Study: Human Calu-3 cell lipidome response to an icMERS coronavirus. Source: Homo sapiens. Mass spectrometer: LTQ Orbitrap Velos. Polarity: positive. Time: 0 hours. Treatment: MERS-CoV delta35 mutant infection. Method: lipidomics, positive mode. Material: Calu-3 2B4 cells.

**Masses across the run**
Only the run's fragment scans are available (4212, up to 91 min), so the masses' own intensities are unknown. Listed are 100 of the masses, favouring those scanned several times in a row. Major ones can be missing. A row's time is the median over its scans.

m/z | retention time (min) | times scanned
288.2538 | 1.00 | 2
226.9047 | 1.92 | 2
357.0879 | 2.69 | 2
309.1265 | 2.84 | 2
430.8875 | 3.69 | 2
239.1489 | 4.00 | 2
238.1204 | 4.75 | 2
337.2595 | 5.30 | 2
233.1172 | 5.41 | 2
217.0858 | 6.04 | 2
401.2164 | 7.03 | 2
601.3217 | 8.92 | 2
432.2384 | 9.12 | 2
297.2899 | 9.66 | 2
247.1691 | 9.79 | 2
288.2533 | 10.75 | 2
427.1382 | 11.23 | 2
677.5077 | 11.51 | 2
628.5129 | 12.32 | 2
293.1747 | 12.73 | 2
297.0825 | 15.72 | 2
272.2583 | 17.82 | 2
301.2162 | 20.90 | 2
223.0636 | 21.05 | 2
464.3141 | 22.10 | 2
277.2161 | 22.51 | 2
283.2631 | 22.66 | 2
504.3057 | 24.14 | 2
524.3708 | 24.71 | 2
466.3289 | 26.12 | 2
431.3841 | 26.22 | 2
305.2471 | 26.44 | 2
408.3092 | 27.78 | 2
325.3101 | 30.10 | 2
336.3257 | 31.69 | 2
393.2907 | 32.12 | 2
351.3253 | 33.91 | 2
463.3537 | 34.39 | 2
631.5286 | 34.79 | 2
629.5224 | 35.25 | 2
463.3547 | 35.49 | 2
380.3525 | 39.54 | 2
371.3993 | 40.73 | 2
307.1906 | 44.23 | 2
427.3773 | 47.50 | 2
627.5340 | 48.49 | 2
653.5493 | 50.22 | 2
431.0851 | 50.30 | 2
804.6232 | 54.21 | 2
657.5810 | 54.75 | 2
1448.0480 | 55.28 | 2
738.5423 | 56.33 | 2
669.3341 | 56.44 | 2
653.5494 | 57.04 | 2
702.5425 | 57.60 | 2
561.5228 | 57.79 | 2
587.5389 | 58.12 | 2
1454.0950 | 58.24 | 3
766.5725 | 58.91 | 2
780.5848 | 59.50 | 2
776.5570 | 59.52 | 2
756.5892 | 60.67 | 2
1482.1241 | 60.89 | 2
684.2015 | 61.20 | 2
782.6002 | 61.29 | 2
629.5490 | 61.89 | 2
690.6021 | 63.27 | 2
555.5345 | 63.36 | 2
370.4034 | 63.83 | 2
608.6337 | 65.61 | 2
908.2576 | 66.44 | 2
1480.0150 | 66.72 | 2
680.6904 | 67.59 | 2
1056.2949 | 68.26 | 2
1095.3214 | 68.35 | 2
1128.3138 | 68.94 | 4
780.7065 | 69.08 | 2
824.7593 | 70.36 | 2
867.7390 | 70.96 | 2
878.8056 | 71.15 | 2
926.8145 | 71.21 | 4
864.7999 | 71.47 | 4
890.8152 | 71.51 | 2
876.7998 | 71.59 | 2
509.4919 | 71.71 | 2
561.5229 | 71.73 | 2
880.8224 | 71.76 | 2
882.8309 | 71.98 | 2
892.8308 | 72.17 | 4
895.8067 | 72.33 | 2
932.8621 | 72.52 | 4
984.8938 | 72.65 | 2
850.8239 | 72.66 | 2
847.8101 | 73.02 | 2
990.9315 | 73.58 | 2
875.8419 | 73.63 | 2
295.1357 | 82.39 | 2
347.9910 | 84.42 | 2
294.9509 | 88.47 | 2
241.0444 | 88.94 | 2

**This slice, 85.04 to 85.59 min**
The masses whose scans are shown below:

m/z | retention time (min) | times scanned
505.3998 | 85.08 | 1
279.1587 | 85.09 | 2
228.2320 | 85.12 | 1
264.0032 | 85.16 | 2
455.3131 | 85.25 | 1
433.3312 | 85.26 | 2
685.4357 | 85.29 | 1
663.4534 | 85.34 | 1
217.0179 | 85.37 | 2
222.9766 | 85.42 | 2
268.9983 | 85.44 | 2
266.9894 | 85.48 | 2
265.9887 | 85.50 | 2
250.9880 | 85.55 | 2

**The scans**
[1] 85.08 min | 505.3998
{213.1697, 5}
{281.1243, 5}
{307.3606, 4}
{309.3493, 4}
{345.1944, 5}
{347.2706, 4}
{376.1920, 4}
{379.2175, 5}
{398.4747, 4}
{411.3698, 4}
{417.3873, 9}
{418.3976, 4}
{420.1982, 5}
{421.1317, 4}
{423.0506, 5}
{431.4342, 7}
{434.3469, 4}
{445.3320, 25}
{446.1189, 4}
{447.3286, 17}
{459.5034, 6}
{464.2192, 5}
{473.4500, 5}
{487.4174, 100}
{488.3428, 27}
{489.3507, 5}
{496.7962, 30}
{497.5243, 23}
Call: Tentative composition C30H53N2O4+. A better scan would help confirm this.

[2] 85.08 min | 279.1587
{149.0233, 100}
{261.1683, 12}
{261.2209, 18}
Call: Ion C16H23O4+, likely [M+H]+ of C16H22O4; structure open. Estimated probability 0.77.
Peak assignments: 149.0233 = C8H5O3+
Candidates for C16H22O4 [M+H]+, with the chance of each: Dibutyl phthalate, CCCCOC(=O)c1ccccc1C(=O)OCCCC 0.27 | Diisobutyl phthalate, CC(C)COC(=O)c1ccccc1C(=O)OCC(C)C 0.08 | Octyl hydrogen phthalate, CCCCCCCCOC(=O)c1ccccc1C(=O)O 0.07 | MEHP, CCCCC(CC)COC(=O)c1ccccc1C(=O)O 0.06 | none of these 0.52

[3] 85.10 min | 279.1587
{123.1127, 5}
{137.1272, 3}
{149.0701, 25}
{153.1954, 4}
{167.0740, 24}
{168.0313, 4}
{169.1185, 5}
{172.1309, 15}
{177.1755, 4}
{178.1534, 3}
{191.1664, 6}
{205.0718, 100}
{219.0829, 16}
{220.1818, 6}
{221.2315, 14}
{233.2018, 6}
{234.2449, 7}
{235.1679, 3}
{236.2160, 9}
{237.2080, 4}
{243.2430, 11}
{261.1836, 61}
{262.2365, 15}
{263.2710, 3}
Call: Ion formula C16H23O4+; adduct and structure open. A better scan would help confirm this. Some main peaks are unassigned, so the spectrum may be mixed.

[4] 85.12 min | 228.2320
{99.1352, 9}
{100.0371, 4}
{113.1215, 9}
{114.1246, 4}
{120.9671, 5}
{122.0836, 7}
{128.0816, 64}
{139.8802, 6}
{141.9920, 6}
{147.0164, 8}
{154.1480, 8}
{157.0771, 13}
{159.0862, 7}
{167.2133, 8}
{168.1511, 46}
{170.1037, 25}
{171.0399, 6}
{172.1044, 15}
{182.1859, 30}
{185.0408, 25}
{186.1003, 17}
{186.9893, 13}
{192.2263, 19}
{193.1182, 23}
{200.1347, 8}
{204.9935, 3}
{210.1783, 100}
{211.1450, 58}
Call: Tentative composition C14H30NO+. Some main peaks are unassigned, so the spectrum may be mixed.

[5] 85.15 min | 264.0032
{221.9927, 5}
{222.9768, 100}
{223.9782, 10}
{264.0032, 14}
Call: Likely inorganic or metal-containing ion. Estimated probability 0.80.

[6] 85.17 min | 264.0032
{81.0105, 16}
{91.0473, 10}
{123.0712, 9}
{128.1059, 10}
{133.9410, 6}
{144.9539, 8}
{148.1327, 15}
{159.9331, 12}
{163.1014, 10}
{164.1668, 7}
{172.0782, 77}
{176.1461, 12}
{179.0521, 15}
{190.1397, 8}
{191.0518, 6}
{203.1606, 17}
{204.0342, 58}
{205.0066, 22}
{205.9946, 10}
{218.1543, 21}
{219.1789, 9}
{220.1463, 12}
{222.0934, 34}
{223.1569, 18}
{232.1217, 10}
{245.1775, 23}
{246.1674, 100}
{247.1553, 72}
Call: Likely inorganic or metal-containing ion. A better scan would help confirm this. Estimated probability 0.78.

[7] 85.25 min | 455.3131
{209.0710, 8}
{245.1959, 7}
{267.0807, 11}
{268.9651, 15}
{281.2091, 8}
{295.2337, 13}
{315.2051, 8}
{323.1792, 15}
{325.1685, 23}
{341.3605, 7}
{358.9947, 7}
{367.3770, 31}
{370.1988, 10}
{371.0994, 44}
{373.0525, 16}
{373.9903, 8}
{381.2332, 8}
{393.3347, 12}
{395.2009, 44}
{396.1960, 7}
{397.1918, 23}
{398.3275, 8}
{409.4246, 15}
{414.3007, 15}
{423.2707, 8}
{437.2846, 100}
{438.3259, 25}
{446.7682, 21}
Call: Tentative composition C27H44NaO4+. This ion alone may not settle the call.

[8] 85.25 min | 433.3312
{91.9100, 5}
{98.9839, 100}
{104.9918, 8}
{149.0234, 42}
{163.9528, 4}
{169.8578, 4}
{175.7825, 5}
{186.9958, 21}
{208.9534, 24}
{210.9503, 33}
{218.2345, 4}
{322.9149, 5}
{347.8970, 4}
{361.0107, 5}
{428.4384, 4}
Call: Tentative composition C27H45O4+. A better scan would help confirm this. Some main peaks are unassigned, so the spectrum may be mixed.

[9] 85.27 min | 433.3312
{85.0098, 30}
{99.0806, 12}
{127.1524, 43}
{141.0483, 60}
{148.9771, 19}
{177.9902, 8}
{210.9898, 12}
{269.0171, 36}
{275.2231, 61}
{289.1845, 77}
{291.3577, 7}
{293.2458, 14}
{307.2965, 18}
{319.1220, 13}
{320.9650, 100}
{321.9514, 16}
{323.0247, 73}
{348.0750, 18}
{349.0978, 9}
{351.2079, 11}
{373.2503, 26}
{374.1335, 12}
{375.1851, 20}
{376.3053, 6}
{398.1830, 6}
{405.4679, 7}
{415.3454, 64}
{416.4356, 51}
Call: Tentative composition C27H45O4+. A better scan would help confirm this. Some main peaks are unassigned, so the spectrum may be mixed.

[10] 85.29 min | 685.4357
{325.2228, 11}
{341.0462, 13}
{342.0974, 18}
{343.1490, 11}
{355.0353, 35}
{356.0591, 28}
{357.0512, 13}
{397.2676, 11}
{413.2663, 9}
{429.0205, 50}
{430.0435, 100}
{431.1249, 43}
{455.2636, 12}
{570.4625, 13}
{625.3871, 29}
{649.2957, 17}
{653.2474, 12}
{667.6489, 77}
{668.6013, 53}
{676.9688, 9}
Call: Ion formula C42H63NaO4P+; adduct and structure open. This ion alone may not settle the call.

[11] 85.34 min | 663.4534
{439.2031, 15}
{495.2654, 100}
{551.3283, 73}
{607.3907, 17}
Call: Tentatively Tris(2,4-di-tert-butylphenyl)phosphate, CC(C)(C)c1ccc(OP(=O)(Oc2ccc(C(C)(C)C)cc2C(C)(C)C)Oc2ccc(C(C)(C)C)cc2C(C)(C)C)c(C(C)(C)C)c1 (C42H63O4P, [M+H]+). Estimated probability 0.54.
Peak assignments: 439.2031 = C26H32O4P+ | 495.2654 = C30H40O4P+ | 551.3283 = C34H48O4P+ | 607.3907 = C38H56O4P+ (C4H8 lost)
Candidates for C42H63O4P [M+H]+, with the chance of each: Tris(2,4-di-tert-butylphenyl)phosphate, CC(C)(C)c1ccc(OP(=O)(Oc2ccc(C(C)(C)C)cc2C(C)(C)C)Oc2ccc(C(C)(C)C)cc2C(C)(C)C)c(C(C)(C)C)c1 0.54 | tris(3,5-ditert-butylphenyl) phosphate, CC(C)(C)c1cc(OP(=O)(Oc2cc(C(C)(C)C)cc(C(C)(C)C)c2)Oc2cc(C(C)(C)C)cc(C(C)(C)C)c2)cc(C(C)(C)C)c1 0.04 | none of these 0.42

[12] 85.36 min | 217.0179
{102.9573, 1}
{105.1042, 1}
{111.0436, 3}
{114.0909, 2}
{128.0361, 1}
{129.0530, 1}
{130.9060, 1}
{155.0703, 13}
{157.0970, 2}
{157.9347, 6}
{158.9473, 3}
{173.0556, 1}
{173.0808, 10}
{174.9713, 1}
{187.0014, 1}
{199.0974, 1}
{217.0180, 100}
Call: By mass alone: 111.0436 C6H7O2+. Formula: undetermined. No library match.

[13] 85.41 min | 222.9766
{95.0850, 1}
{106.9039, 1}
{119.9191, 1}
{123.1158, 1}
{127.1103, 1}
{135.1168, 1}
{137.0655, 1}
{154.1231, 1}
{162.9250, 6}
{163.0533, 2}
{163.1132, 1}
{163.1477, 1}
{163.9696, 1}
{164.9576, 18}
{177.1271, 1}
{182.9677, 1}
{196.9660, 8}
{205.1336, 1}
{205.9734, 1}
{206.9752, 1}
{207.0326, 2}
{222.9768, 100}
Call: Likely inorganic or metal-containing ion. Estimated probability 0.80.

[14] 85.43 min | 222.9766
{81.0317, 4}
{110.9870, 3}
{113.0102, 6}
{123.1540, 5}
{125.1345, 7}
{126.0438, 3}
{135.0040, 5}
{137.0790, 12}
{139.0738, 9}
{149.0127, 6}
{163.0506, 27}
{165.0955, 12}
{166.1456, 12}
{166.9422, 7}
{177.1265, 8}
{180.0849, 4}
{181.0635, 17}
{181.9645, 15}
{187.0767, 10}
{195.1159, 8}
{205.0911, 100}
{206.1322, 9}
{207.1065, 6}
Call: Likely inorganic or metal-containing ion. A better scan would help confirm this. Estimated probability 0.78.

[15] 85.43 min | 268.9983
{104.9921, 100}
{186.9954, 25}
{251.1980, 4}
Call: Likely salt cluster ion: C6H9O6Na4+. Estimated probability 0.97.

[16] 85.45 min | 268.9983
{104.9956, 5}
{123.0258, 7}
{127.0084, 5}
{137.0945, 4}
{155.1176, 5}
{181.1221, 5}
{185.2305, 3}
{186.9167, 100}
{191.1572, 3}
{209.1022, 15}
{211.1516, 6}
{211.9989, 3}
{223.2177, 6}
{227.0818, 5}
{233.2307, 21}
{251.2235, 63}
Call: Likely salt cluster ion: C6H9O6Na4+. A better scan would help confirm this. Estimated probability 0.95.

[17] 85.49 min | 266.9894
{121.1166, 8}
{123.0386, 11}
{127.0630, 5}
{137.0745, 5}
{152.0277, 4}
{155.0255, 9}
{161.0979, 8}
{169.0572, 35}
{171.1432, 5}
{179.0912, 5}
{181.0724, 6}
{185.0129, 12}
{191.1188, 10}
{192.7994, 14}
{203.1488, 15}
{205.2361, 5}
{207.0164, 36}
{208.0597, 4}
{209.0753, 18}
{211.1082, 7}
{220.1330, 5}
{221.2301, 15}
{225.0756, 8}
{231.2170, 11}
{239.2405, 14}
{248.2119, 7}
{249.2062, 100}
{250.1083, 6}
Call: Likely inorganic or metal-containing ion. A better scan would help confirm this. Estimated probability 0.78.

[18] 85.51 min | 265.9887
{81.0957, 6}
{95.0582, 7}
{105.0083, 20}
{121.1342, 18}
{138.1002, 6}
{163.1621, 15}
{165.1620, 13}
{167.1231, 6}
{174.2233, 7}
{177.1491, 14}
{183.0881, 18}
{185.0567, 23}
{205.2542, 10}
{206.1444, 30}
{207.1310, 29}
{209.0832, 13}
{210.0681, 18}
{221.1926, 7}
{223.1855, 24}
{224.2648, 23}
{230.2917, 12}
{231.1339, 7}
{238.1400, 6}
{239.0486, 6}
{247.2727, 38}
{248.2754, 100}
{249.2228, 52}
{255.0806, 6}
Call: Likely inorganic or metal-containing ion. A better scan would help confirm this. Estimated probability 0.78.

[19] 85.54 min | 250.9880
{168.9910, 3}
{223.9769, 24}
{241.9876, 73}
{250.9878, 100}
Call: Likely inorganic or metal-containing ion. Estimated probability 0.80.

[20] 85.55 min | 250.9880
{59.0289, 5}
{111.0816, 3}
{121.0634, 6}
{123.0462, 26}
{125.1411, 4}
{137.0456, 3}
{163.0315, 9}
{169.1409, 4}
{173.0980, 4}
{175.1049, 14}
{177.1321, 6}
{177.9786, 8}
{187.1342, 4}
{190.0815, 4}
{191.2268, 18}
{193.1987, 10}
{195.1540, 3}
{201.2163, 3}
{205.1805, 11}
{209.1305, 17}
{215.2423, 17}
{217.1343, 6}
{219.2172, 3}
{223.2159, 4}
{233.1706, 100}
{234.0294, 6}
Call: Likely inorganic or metal-containing ion. A better scan would help confirm this. Estimated probability 0.78.

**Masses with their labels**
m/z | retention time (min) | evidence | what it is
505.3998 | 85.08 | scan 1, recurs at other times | tentatively C30H53N2O4+ (perhaps background, or a peak's tail)
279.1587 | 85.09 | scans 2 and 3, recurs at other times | probably C16H22O4 [M+H]+ (perhaps background, or a peak's tail)
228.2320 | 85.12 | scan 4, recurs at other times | tentatively C14H30NO+ (the spectrum may be mixed) (perhaps background, or a peak's tail)
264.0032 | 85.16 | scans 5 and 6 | probably an inorganic or metal-containing ion
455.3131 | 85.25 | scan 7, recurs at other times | tentatively C27H44NaO4+ (perhaps background, or a peak's tail)
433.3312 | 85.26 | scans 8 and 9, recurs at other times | tentatively C27H45O4+ (the spectrum may be mixed) (perhaps background, or a peak's tail)
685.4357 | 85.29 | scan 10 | probably C42H63NaO4P+
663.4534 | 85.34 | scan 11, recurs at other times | tentatively Tris(2,4-di-tert-butylphenyl)phosphate, C42H63O4P [M+H]+, usually a lab contaminant (perhaps background, or a peak's tail)
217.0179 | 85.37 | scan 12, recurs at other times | unknown (perhaps background, or a peak's tail)
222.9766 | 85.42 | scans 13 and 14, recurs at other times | probably an inorganic or metal-containing ion (perhaps background, or a peak's tail)
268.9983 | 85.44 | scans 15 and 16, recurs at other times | probably a salt cluster ion (perhaps background, or a peak's tail)
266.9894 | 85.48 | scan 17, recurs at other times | probably an inorganic or metal-containing ion (perhaps background, or a peak's tail)
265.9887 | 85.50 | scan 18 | probably an inorganic or metal-containing ion
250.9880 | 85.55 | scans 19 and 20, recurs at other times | probably an inorganic or metal-containing ion (perhaps background, or a peak's tail)